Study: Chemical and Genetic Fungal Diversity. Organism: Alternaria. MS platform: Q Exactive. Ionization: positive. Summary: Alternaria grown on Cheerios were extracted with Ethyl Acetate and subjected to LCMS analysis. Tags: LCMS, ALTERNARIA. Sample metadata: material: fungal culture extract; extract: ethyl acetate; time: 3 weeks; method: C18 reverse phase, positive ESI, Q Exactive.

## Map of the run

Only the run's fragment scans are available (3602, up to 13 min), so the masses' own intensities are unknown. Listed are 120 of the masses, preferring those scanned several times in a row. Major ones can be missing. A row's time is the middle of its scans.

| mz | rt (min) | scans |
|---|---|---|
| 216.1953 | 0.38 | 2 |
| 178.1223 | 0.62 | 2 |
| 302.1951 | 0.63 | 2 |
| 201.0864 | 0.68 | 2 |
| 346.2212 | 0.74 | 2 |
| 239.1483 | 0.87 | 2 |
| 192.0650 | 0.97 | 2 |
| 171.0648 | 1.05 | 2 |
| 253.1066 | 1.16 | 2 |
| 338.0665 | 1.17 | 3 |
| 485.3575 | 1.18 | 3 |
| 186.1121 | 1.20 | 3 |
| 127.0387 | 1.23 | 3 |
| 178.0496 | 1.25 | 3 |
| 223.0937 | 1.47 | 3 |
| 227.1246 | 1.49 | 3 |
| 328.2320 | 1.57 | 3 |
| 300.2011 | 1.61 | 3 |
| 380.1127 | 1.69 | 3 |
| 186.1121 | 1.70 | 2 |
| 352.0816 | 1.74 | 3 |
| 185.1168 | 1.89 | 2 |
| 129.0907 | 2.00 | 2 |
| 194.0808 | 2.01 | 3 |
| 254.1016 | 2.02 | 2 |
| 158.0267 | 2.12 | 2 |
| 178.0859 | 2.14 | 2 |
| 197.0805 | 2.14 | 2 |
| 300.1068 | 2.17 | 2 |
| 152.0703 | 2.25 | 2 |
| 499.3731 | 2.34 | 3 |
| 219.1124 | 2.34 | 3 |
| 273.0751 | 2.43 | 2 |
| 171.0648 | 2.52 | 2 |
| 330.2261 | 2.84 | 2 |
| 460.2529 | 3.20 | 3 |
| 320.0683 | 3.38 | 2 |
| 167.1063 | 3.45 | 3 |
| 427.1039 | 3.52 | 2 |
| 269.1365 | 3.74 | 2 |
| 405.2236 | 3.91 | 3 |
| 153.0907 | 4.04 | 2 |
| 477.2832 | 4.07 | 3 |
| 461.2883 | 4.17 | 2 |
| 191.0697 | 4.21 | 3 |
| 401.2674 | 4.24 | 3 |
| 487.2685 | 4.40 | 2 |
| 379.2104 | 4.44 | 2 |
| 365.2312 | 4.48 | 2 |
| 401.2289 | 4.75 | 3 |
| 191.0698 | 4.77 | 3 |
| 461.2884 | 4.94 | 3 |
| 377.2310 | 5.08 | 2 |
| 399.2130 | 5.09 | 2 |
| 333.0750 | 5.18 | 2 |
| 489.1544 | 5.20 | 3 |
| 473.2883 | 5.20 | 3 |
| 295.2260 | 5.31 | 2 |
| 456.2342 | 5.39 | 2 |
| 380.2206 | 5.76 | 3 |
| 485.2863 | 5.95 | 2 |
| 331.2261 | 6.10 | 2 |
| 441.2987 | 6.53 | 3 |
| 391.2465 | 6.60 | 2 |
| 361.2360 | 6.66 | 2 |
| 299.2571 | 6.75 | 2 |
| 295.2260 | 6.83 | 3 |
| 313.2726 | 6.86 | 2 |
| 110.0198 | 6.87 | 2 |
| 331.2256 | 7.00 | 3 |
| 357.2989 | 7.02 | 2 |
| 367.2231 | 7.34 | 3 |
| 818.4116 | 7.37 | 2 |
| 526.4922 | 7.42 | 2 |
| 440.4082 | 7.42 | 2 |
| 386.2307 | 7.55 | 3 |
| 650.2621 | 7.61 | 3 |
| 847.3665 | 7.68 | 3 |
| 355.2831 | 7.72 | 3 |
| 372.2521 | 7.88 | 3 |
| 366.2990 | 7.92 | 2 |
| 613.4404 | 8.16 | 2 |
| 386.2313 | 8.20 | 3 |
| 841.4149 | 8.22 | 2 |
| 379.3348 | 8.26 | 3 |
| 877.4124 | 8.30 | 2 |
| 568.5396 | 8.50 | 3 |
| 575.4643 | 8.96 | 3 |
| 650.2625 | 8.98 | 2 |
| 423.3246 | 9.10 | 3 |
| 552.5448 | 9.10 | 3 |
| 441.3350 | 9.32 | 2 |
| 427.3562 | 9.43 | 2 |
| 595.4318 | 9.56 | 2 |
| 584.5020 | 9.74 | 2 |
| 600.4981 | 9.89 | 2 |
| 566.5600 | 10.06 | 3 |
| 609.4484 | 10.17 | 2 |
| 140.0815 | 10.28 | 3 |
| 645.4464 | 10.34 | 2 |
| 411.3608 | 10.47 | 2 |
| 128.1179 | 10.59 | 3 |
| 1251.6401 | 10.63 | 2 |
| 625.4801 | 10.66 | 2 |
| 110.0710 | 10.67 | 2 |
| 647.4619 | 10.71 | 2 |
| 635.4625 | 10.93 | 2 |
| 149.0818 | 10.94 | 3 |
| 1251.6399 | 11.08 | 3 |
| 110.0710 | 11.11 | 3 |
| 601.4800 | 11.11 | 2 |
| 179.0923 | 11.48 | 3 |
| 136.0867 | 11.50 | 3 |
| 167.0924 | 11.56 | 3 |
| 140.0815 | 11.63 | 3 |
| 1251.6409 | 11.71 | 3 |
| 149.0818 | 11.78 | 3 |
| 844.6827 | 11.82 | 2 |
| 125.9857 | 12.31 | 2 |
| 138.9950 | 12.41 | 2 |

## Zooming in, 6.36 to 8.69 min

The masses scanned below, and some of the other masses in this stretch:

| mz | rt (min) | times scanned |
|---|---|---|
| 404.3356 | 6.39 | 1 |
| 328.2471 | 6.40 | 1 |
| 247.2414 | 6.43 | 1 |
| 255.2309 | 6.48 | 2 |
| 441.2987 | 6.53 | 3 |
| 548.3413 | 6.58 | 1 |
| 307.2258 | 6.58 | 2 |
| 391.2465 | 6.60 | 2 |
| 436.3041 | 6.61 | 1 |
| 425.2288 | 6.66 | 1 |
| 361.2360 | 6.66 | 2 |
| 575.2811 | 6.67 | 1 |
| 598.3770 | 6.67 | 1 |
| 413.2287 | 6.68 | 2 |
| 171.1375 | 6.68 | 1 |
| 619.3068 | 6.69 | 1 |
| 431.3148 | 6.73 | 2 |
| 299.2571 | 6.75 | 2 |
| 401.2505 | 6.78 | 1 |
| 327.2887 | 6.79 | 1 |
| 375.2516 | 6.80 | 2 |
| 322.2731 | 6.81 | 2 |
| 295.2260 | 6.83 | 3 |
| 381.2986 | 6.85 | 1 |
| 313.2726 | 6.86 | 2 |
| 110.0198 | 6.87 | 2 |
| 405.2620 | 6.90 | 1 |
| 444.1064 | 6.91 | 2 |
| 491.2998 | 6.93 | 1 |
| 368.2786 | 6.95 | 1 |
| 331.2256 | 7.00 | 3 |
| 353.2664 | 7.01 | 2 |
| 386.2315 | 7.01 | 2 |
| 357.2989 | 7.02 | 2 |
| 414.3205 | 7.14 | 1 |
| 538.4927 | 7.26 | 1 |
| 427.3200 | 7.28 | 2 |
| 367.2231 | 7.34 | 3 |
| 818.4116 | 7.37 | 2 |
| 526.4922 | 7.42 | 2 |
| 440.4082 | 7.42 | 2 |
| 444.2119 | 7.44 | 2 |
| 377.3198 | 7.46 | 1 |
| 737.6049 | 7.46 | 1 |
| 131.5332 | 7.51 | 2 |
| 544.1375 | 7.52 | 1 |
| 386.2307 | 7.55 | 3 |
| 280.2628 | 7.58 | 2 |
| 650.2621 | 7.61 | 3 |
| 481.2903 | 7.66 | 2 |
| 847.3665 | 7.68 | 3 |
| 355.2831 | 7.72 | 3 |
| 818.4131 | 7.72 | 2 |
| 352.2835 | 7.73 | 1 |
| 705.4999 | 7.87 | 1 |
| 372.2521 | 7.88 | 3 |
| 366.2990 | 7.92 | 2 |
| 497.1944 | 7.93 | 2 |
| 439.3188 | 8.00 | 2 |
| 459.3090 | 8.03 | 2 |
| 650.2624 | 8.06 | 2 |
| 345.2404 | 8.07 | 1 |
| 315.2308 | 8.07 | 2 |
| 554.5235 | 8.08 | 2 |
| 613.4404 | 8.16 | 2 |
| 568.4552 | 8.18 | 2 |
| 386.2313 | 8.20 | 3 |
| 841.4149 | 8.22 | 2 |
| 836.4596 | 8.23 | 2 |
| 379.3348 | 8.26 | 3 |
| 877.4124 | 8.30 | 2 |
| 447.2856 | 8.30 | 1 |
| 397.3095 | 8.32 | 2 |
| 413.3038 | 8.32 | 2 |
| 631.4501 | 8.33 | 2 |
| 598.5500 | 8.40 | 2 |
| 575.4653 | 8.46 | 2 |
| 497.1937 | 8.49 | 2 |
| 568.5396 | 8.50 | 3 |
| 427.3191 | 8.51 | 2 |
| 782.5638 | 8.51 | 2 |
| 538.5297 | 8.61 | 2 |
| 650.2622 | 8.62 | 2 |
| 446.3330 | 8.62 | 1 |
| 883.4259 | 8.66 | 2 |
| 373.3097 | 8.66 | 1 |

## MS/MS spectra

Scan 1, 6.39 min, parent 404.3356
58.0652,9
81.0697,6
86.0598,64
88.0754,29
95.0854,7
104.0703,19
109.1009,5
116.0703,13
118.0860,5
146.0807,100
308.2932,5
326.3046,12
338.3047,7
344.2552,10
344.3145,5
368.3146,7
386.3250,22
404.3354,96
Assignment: Composition C22H46NO5+; not identified further.
Fragment ions:
  58.0652 C3H8N+
  81.0697 C6H9+
  86.0598 C4H8NO+
  88.0754 C4H10NO+
  95.0854 C7H11+
  104.0703 C4H10NO2+
  109.1009 C8H13+
  116.0703 C5H10NO2+
  118.0860 C5H12NO2+
  146.0807 C6H12NO3+
  308.2932 C20H38NO+
  326.3046 C20H40NO2+ loss of C2H6O3
  338.3047 C21H40NO2+
  344.3145 C20H42NO3+ loss of C2H4O2
  368.3146 C22H42NO3+ loss of 2 H2O
  386.3250 C22H44NO4+ loss of H2O
  404.3354 C22H46NO5+ (precursor)

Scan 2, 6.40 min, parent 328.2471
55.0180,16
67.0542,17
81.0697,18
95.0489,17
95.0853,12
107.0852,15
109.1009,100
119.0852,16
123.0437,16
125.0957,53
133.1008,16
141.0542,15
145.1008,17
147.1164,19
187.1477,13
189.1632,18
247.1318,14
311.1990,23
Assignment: Likely formula C18H30O4 ([M+NH4]+, ion C18H34NO4+).
Fragment ions:
  55.0180 C3H3O+
  67.0542 C5H7+
  81.0697 C6H9+
  95.0489 C6H7O+
  95.0853 C7H11+
  107.0852 C8H11+
  109.1009 C8H13+
  119.0852 C9H11+
  123.0437 C7H7O2+
  125.0957 C8H13O+
  133.1008 C10H13+
  141.0542 C7H9O3+ loss of C11H25NO
  145.1008 C11H13+
  147.1164 C11H15+

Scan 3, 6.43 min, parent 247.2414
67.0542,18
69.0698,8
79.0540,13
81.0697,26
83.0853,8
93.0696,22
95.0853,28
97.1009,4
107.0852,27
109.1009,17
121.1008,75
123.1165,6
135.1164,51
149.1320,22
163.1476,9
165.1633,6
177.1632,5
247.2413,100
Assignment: Composition C18H31+; not identified further.
Fragment ions:
  67.0542 C5H7+ loss of C13H24
  69.0698 C5H9+ loss of C13H22
  79.0540 C6H7+ loss of C12H24
  81.0697 C6H9+ loss of C12H22
  83.0853 C6H11+ loss of C12H20
  93.0696 C7H9+ loss of C11H22
  95.0853 C7H11+ loss of C11H20
  97.1009 C7H13+ loss of C11H18
  107.0852 C8H11+ loss of C10H20
  109.1009 C8H13+ loss of C10H18
  123.1165 C9H15+ loss of C9H16
  135.1164 C10H15+ loss of C8H16
  149.1320 C11H17+ loss of C7H14
  163.1476 C12H19+ loss of C6H12
  165.1633 C12H21+ loss of C6H10
  177.1632 C13H21+ loss of C5H10
  247.2413 C18H31+ (precursor)

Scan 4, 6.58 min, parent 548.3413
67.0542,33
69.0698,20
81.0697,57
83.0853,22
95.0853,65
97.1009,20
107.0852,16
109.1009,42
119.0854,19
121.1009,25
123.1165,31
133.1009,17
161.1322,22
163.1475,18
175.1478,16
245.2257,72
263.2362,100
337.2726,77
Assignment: Likely formula C27H46O10 ([M+NH4]+, ion C27H50NO10+). Class: Fatty Acyls.
Fragment ions:
  67.0542 C5H7+
  69.0698 C5H9+
  81.0697 C6H9+
  83.0853 C6H11+
  95.0853 C7H11+
  97.1009 C7H13+
  107.0852 C8H11+
  109.1009 C8H13+
  119.0854 C9H11+
  123.1165 C9H15+
  133.1009 C10H13+
  161.1322 C12H17+
  163.1475 C12H19+
  175.1478 C13H19+
  245.2257 C18H29+
  263.2362 C18H31O+
  337.2726 C21H37O3+

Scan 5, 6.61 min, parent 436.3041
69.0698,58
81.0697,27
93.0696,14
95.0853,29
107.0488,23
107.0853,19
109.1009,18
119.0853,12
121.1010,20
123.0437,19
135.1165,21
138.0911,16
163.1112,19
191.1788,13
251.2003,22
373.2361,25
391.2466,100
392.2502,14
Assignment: Best ion formula, uncertain: C25H42NO5+.
Fragment ions:
  69.0698 C5H9+
  81.0697 C6H9+
  93.0696 C7H9+
  95.0853 C7H11+
  107.0488 C7H7O+
  107.0853 C8H11+
  109.1009 C8H13+
  119.0853 C9H11+
  123.0437 C7H7O2+
  135.1165 C10H15+
  163.1112 C11H15O+
  191.1788 C14H23+
  251.2003 C16H27O2+ loss of C9H15NO3
  373.2361 C23H33O4+
  391.2466 C23H35O5+ loss of C2H7N

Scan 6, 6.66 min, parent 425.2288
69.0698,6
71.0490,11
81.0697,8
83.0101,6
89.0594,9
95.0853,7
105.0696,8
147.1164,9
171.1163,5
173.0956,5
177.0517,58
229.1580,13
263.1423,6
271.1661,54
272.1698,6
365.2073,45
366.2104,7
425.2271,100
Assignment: Likely formula C24H34O5 ([M+Na]+, ion C24H34NaO5+).
Fragment ions:
  69.0698 C5H9+
  71.0490 C4H7O+
  81.0697 C6H9+
  83.0101 C2H4NaO2+
  95.0853 C7H11+
  105.0696 C8H9+
  147.1164 C11H15+
  171.1163 C13H15+
  173.0956 C12H13O+
  177.0517 C8H10NaO3+
  229.1580 C16H21O+ loss of C8H13NaO4
  271.1661 C16H24NaO2+ loss of C8H10O3
  365.2073 C22H30NaO3+ loss of C2H4O2
  425.2271 C24H34NaO5+ (precursor)

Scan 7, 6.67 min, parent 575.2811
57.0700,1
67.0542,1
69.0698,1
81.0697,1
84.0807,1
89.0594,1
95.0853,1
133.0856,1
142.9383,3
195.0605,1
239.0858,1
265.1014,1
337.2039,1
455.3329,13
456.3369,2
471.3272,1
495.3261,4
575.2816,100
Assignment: Fragments with one fitting formula: 133.0856 C6H13O3+, 95.0853 C7H11+, 89.0594 C4H9O2+, 81.0697 C6H9+, 57.0700 C4H9+.

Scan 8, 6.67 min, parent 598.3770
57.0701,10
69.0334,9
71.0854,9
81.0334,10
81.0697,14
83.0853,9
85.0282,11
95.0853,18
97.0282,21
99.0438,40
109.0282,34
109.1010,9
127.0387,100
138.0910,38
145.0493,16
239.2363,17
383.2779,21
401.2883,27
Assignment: Composition C28H56NO12+; not identified further.
Fragment ions:
  57.0701 C4H9+
  69.0334 C4H5O+
  71.0854 C5H11+
  81.0334 C5H5O+
  81.0697 C6H9+
  83.0853 C6H11+
  85.0282 C4H5O2+
  95.0853 C7H11+
  97.0282 C5H5O2+
  99.0438 C5H7O2+
  109.0282 C6H5O2+
  109.1010 C8H13+
  127.0387 C6H7O3+
  145.0493 C6H9O4+
  239.2363 C16H31O+
  401.2883 C22H41O6+ loss of C6H15NO6

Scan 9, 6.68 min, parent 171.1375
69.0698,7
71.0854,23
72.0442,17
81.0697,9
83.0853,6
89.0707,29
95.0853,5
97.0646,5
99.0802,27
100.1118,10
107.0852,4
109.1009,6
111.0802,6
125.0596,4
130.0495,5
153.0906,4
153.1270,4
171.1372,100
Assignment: Likely formula C10H18O2 ([M+H]+, ion C10H19O2+).
Fragment ions:
  69.0698 C5H9+ loss of C5H10O2
  71.0854 C5H11+ loss of C5H8O2
  81.0697 C6H9+ loss of C4H10O2
  83.0853 C6H11+ loss of C4H8O2
  95.0853 C7H11+ loss of C3H8O2
  97.0646 C6H9O+ loss of C4H10O
  99.0802 C6H11O+ loss of C4H8O
  107.0852 C8H11+
  109.1009 C8H13+ loss of C2H6O2
  111.0802 C7H11O+ loss of C3H8O
  153.1270 C10H17O+ loss of H2O
  171.1372 C10H19O2+ (precursor)
Ranked candidates for C10H18O2 [M+H]+:
  3-methylnonane-2,4-dione, CCCCCC(=O)C(C)C(C)=O 12%
  other 88%

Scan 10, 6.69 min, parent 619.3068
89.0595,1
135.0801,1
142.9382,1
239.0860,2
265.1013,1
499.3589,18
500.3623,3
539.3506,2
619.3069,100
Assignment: Composition C28H52KO12+; not identified further. This ion alone may not settle the call.

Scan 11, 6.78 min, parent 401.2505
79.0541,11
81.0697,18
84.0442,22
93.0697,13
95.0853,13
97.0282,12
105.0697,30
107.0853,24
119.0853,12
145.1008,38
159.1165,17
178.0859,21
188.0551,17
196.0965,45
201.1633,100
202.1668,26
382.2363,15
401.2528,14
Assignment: [M+H]+ of C24H33NO4; a weak lead is Altersetin, CC=CC=CC1C=CC2CC(C)CCC2C1(C)C(O)=C1C(=O)NC(C(C)O)C1=O or something close to it. The selected precursor is its M+1 isotope peak.

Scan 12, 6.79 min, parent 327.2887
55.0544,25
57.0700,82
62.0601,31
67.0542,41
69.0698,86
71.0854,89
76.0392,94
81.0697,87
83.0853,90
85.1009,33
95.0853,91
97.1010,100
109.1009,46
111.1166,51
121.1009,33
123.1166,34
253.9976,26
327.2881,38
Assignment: Composition C20H39O3+; not identified further.
Fragment ions:
  55.0544 C4H7+
  57.0700 C4H9+
  67.0542 C5H7+
  69.0698 C5H9+
  71.0854 C5H11+
  81.0697 C6H9+
  83.0853 C6H11+
  85.1009 C6H13+
  95.0853 C7H11+
  97.1010 C7H13+
  109.1009 C8H13+
  111.1166 C8H15+
  123.1166 C9H15+
  327.2881 C20H39O3+ (precursor)

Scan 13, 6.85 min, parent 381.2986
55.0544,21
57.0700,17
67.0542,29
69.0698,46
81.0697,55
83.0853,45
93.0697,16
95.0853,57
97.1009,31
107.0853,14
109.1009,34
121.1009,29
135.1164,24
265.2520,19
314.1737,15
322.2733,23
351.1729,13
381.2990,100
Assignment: Best ion formula, uncertain: C23H41O4+.
Fragment ions:
  55.0544 C4H7+
  57.0700 C4H9+
  67.0542 C5H7+
  69.0698 C5H9+
  81.0697 C6H9+
  83.0853 C6H11+
  93.0697 C7H9+
  95.0853 C7H11+
  97.1009 C7H13+
  107.0853 C8H11+
  109.1009 C8H13+
  135.1164 C10H15+
  265.2520 C18H33O+ loss of C5H8O3
  381.2990 C23H41O4+ (precursor)

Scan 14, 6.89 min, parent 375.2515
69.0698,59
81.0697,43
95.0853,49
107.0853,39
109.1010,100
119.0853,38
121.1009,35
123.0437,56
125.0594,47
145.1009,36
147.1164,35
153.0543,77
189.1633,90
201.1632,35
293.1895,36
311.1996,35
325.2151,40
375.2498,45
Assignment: Composition C23H35O4+; not identified further. Class: Prenol lipids.
Fragment ions:
  69.0698 C5H9+
  81.0697 C6H9+
  95.0853 C7H11+
  107.0853 C8H11+
  109.1010 C8H13+
  119.0853 C9H11+
  123.0437 C7H7O2+
  125.0594 C7H9O2+
  145.1009 C11H13+
  147.1164 C11H15+
  153.0543 C8H9O3+
  189.1633 C14H21+ loss of C9H14O4
  201.1632 C15H21+ loss of C8H14O4
  293.1895 C21H25O+
  311.1996 C21H27O2+
  325.2151 C22H29O2+
  375.2498 C23H35O4+ (precursor)

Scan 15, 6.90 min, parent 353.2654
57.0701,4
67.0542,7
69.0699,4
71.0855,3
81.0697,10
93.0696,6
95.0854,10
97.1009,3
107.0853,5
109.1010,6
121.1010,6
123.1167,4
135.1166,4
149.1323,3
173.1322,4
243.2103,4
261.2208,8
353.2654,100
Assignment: Likely formula C19H38O4 ([M+Na]+, ion C19H38NaO4+). This ion alone may not settle the call.
Fragment ions:
  57.0701 C4H9+
  67.0542 C5H7+
  69.0699 C5H9+
  71.0855 C5H11+
  81.0697 C6H9+
  93.0696 C7H9+
  95.0854 C7H11+
  97.1009 C7H13+
  107.0853 C8H11+
  109.1010 C8H13+
  123.1167 C9H15+
  135.1166 C10H15+
  149.1323 C11H17+
  173.1322 C13H17+
  243.2103 C18H27+
  261.2208 C18H29O+
  353.2654 C19H38NaO4+ (precursor)

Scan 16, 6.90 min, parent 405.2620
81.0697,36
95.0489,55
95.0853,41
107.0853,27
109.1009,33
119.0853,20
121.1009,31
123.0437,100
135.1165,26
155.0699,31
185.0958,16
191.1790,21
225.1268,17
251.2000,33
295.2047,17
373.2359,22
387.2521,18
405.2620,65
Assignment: Likely formula C24H36O5 ([M+H]+, ion C24H37O5+). Class: Prenol lipids.
Fragment ions:
  81.0697 C6H9+
  95.0489 C6H7O+
  95.0853 C7H11+
  107.0853 C8H11+
  109.1009 C8H13+
  119.0853 C9H11+
  123.0437 C7H7O2+
  135.1165 C10H15+
  155.0699 C8H11O3+
  185.0958 C13H13O+
  191.1790 C14H23+
  251.2000 C16H27O2+ loss of C8H10O3
  295.2047 C21H27O+
  373.2359 C23H33O4+ loss of CH4O
  387.2521 C24H35O4+ loss of H2O
  405.2620 C24H37O5+ (precursor)

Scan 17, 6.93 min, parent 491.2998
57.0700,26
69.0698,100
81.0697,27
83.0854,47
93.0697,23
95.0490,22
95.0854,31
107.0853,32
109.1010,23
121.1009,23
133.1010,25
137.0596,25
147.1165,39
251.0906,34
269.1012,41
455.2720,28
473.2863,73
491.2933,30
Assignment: Composition C28H43O7+; not identified further.
Fragment ions:
  57.0700 C4H9+
  69.0698 C5H9+
  81.0697 C6H9+
  83.0854 C6H11+
  93.0697 C7H9+
  95.0490 C6H7O+
  95.0854 C7H11+
  107.0853 C8H11+
  109.1010 C8H13+
  133.1010 C10H13+
  137.0596 C8H9O2+
  147.1165 C11H15+
  251.0906 C13H15O5+
  269.1012 C13H17O6+
  491.2933 C28H43O7+ (precursor)

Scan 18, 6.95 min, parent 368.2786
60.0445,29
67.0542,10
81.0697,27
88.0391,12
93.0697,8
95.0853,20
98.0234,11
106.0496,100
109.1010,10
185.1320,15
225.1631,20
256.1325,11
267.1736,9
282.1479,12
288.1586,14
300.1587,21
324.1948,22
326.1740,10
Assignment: Composition C21H38NO4+; not identified further. Class: Carboxylic acids and derivatives.
Fragment ions:
  60.0445 C2H6NO+
  67.0542 C5H7+
  81.0697 C6H9+
  88.0391 C3H6NO2+
  93.0697 C7H9+
  95.0853 C7H11+
  98.0234 C4H4NO2+
  106.0496 C3H8NO3+
  109.1010 C8H13+
  185.1320 C14H17+

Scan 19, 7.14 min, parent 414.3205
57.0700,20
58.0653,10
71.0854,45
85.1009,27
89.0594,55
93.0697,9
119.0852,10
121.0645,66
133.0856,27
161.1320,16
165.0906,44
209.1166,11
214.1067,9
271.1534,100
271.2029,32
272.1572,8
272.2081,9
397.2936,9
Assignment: Composition C23H44NO5+; not identified further.
Fragment ions:
  57.0700 C4H9+
  71.0854 C5H11+
  85.1009 C6H13+
  93.0697 C7H9+
  119.0852 C9H11+
  121.0645 C8H9O+
  161.1320 C12H17+
  165.0906 C10H13O2+
  209.1166 C12H17O3+
  214.1067 C10H16NO4+
  271.1534 C14H23O5+ loss of C9H21N
  397.2936 C23H41O5+ loss of NH3

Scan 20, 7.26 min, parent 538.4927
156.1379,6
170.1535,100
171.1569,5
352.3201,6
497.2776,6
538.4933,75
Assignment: Likely formula C32H63N3O3 ([M+H]+, ion C32H64N3O3+).
Fragment ions:
  156.1379 C9H18NO+
  170.1535 C10H20NO+
  352.3201 C22H42NO2+ loss of C10H22N2O
  538.4933 C32H64N3O3+ (precursor)

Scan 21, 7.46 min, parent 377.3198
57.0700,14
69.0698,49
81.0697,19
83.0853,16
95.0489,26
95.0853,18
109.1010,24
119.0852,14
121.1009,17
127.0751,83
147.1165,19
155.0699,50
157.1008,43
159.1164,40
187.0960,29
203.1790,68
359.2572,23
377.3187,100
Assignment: Best ion formula, uncertain: C28H41+. A better scan would help confirm this.
Fragment ions:
  57.0700 C4H9+
  69.0698 C5H9+
  81.0697 C6H9+
  83.0853 C6H11+
  95.0853 C7H11+
  109.1010 C8H13+
  119.0852 C9H11+
  147.1165 C11H15+
  157.1008 C12H13+
  159.1164 C12H15+
  203.1790 C15H23+ loss of C13H18
  377.3187 C28H41+ (precursor)
Ranked candidates for C28H44O2 [M+H-2H2O]+:
  5,6-Epoxyergosterol, CC(C)C(C)C=CC(C)C1CCC2C3=CC4OC45CC(O)CCC5(C)C3CCC21C 15%
  CC(C)C(C)C=CC(C)C1CCC2C3=CCC4(O)CC(O)CCC4(C)C3=CCC21C (in silico) 3%
  CC(C)C(C)C=CC(C)C1CCC2C3=CC(O)C4=CC(O)CCC4(C)C3CCC21C (in silico) 3%
  other 79%

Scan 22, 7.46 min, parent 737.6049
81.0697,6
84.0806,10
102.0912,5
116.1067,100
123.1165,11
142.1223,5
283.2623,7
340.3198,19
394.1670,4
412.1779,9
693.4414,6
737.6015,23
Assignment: Fragments with one fitting formula: 142.1223 C8H16NO+, 123.1165 C9H15+, 116.1067 C6H14NO+, 102.0912 C5H12NO+, 84.0806 C5H10N+, 81.0697 C6H9+.

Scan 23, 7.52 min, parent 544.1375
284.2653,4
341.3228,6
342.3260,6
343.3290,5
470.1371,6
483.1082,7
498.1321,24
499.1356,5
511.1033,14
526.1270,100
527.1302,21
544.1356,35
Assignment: Losses from the precursor: H2O to 526.1270, CH2O2 to 498.1321. Tentative formulas, best first: C33H22NO7+ 0.87. If C33H22NO7+: fragment formulas: 526.1270 C33H20NO6+, 498.1321 C32H20NO5+, 470.1371 C31H20NO4+.

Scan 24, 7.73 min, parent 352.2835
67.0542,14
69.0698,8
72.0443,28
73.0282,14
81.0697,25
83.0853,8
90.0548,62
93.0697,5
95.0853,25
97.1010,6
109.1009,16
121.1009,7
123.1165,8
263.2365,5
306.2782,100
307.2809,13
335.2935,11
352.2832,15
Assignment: A weak lead: FA 18:2 amide of alanine, C21H37NO3, [M+H]+.
Fragment ions:
  67.0542 C5H7+
  69.0698 C5H9+
  72.0443 C3H6NO+
  73.0282 C3H5O2+
  81.0697 C6H9+
  83.0853 C6H11+
  90.0548 C3H8NO2+
  93.0697 C7H9+
  95.0853 C7H11+
  97.1010 C7H13+
  109.1009 C8H13+
  123.1165 C9H15+
  263.2365 C18H31O+ loss of C3H7NO2
  306.2782 C20H36NO+ loss of CH2O2
  352.2832 C21H38NO3+ (precursor)

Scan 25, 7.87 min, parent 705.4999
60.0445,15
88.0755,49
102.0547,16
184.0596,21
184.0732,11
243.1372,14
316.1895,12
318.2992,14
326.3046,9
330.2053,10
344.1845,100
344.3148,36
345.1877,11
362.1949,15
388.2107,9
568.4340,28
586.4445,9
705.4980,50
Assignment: Fragments with one fitting formula: 102.0547 C4H8NO2+, 88.0755 C4H10NO+, 60.0445 C2H6NO+.

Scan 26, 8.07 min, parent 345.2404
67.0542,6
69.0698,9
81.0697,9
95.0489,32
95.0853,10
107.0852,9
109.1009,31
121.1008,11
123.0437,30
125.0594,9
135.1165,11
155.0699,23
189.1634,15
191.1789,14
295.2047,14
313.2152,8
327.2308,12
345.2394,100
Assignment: Losses from the precursor: H2O to 327.2308, CH4O to 313.2152. Tentative formulas, best first: C22H33O3+ 0.90. If C22H33O3+: assigned ions: 327.2308 C22H31O2+, 313.2152 C21H29O2+, 295.2047 C21H27O+, 191.1789 C14H23+, 189.1634 C14H21+, 155.0699 C8H11O3+, 135.1165 C10H15+, 125.0594 C7H9O2+, 123.0437 C7H7O2+, 109.1009 C8H13+, 107.0852 C8H11+, 95.0853 C7H11+, 95.0489 C6H7O+, 81.0697 C6H9+, 69.0698 C5H9+, 67.0542 C5H7+. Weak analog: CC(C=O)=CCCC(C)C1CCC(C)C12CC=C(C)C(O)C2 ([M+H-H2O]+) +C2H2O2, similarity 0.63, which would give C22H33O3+.

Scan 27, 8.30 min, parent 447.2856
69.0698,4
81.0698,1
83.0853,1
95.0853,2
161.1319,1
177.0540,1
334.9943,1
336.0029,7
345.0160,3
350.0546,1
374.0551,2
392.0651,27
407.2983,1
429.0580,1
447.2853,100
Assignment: Best ion formula, uncertain: C28H40NaO3+. This ion alone may not settle the call.

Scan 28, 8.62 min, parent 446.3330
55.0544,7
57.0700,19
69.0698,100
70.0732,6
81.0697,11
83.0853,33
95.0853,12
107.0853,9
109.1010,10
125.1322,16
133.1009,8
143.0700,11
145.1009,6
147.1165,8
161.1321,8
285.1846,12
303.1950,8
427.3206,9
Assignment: Likely formula C28H44O4 ([M+H]+, ion C28H45O4+). The selected precursor is its M+1 isotope peak.

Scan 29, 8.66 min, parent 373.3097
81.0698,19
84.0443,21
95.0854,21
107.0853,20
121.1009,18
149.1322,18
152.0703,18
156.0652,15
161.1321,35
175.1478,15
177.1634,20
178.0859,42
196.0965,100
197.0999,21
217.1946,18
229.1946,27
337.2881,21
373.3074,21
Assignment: Best ion formula, uncertain: C25H41O2+. A better scan would help confirm this.
Fragment ions:
  81.0698 C6H9+
  95.0854 C7H11+
  107.0853 C8H11+
  149.1322 C11H17+
  161.1321 C12H17+
  175.1478 C13H19+ loss of C12H22O2
  177.1634 C13H21+ loss of C12H20O2
  217.1946 C16H25+ loss of C9H16O2
  229.1946 C17H25+ loss of C8H16O2
  337.2881 C25H37+ loss of 2 H2O
  373.3074 C25H41O2+ (precursor)

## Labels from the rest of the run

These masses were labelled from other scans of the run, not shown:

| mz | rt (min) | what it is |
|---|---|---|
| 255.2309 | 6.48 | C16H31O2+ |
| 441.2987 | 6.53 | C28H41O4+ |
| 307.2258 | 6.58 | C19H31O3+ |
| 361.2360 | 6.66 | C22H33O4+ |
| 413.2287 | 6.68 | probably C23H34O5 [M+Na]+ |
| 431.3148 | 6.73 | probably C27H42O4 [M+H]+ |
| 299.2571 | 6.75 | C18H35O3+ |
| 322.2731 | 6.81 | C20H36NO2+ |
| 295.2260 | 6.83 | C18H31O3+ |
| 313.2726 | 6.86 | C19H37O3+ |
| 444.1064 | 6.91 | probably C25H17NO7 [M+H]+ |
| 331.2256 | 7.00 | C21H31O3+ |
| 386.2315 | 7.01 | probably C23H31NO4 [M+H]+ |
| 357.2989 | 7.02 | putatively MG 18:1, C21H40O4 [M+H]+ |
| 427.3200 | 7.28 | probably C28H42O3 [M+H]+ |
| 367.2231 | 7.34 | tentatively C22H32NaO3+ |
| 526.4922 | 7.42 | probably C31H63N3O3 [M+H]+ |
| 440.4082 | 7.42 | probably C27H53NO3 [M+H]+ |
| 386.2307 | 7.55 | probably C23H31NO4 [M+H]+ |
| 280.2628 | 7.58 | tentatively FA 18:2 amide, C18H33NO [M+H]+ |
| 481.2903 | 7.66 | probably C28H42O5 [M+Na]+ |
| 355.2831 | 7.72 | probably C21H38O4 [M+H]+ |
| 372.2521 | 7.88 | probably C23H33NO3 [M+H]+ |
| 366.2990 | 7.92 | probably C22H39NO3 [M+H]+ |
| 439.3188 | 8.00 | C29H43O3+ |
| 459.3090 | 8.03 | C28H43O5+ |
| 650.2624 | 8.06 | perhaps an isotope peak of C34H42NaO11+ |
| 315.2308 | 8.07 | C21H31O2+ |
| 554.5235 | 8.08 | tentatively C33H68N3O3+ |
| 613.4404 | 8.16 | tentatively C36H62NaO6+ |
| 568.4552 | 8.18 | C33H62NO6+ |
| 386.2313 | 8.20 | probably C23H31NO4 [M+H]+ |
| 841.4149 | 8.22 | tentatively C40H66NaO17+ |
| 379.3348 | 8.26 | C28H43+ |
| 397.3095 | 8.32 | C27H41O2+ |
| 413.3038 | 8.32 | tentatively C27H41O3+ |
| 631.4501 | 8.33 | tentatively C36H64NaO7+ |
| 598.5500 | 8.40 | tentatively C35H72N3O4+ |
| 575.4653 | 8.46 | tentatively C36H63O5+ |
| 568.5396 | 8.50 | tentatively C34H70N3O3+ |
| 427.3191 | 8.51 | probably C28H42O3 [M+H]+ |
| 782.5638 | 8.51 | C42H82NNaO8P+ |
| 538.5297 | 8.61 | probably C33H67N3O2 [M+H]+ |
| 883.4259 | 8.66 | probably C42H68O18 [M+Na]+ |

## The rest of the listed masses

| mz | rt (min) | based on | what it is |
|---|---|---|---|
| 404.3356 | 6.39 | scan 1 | C22H46NO5+ |
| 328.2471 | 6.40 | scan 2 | probably C18H30O4 [M+NH4]+ |
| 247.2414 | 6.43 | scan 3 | C18H31+ |
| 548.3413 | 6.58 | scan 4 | probably C27H46O10 [M+NH4]+ |
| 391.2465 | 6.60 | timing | probably [M+H]+ of the molecule that gives 413.2287 (C23H34O5) |
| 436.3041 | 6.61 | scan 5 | tentatively C25H42NO5+ |
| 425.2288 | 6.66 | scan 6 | probably C24H34O5 [M+Na]+ |
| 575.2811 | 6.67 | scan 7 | unknown |
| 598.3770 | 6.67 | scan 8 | C28H56NO12+ |
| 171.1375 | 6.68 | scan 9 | probably C10H18O2 [M+H]+ |
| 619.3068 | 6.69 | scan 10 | probably C28H52KO12+ |
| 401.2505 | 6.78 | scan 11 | perhaps an isotope peak of C24H34NO4+ |
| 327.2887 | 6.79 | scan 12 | C20H39O3+ |
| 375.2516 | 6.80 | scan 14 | C23H35O4+ |
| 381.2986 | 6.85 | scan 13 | tentatively C23H41O4+ |
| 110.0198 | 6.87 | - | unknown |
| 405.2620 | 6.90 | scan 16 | probably C24H36O5 [M+H]+ |
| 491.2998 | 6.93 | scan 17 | C28H43O7+ |
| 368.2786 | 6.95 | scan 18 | C21H38NO4+ |
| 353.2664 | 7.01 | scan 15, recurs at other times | probably C19H38O4 [M+Na]+ (perhaps background, or a peak's tail) |
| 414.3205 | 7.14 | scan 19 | C23H44NO5+ |
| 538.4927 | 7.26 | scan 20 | probably C32H63N3O3 [M+H]+ |
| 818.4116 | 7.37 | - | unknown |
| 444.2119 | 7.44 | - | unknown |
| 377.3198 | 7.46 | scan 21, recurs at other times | tentatively C28H41+ (perhaps background, or a peak's tail) |
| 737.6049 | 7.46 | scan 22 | unknown |
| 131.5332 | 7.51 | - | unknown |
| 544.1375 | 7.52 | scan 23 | unknown |
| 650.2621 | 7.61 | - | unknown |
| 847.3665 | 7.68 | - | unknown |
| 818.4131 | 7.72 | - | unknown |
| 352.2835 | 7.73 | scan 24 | tentatively FA 18:2 amide of alanine, C21H37NO3 [M+H]+ |
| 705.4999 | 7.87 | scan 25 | unknown |
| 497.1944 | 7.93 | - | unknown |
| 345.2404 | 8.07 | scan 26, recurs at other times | unknown (perhaps background, or a peak's tail) |
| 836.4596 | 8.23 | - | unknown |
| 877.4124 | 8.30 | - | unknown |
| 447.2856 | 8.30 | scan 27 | tentatively C28H40NaO3+ |
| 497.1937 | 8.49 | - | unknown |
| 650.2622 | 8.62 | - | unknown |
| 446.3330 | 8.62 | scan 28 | perhaps an isotope peak of C28H45O4+ |
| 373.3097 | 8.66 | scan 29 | tentatively C25H41O2+ |

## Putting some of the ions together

- At 6.68 min, 2 masses probably come from one molecule, C23H34O5: 413.2287 [M+Na]+ and 391.2465 [M+H]+.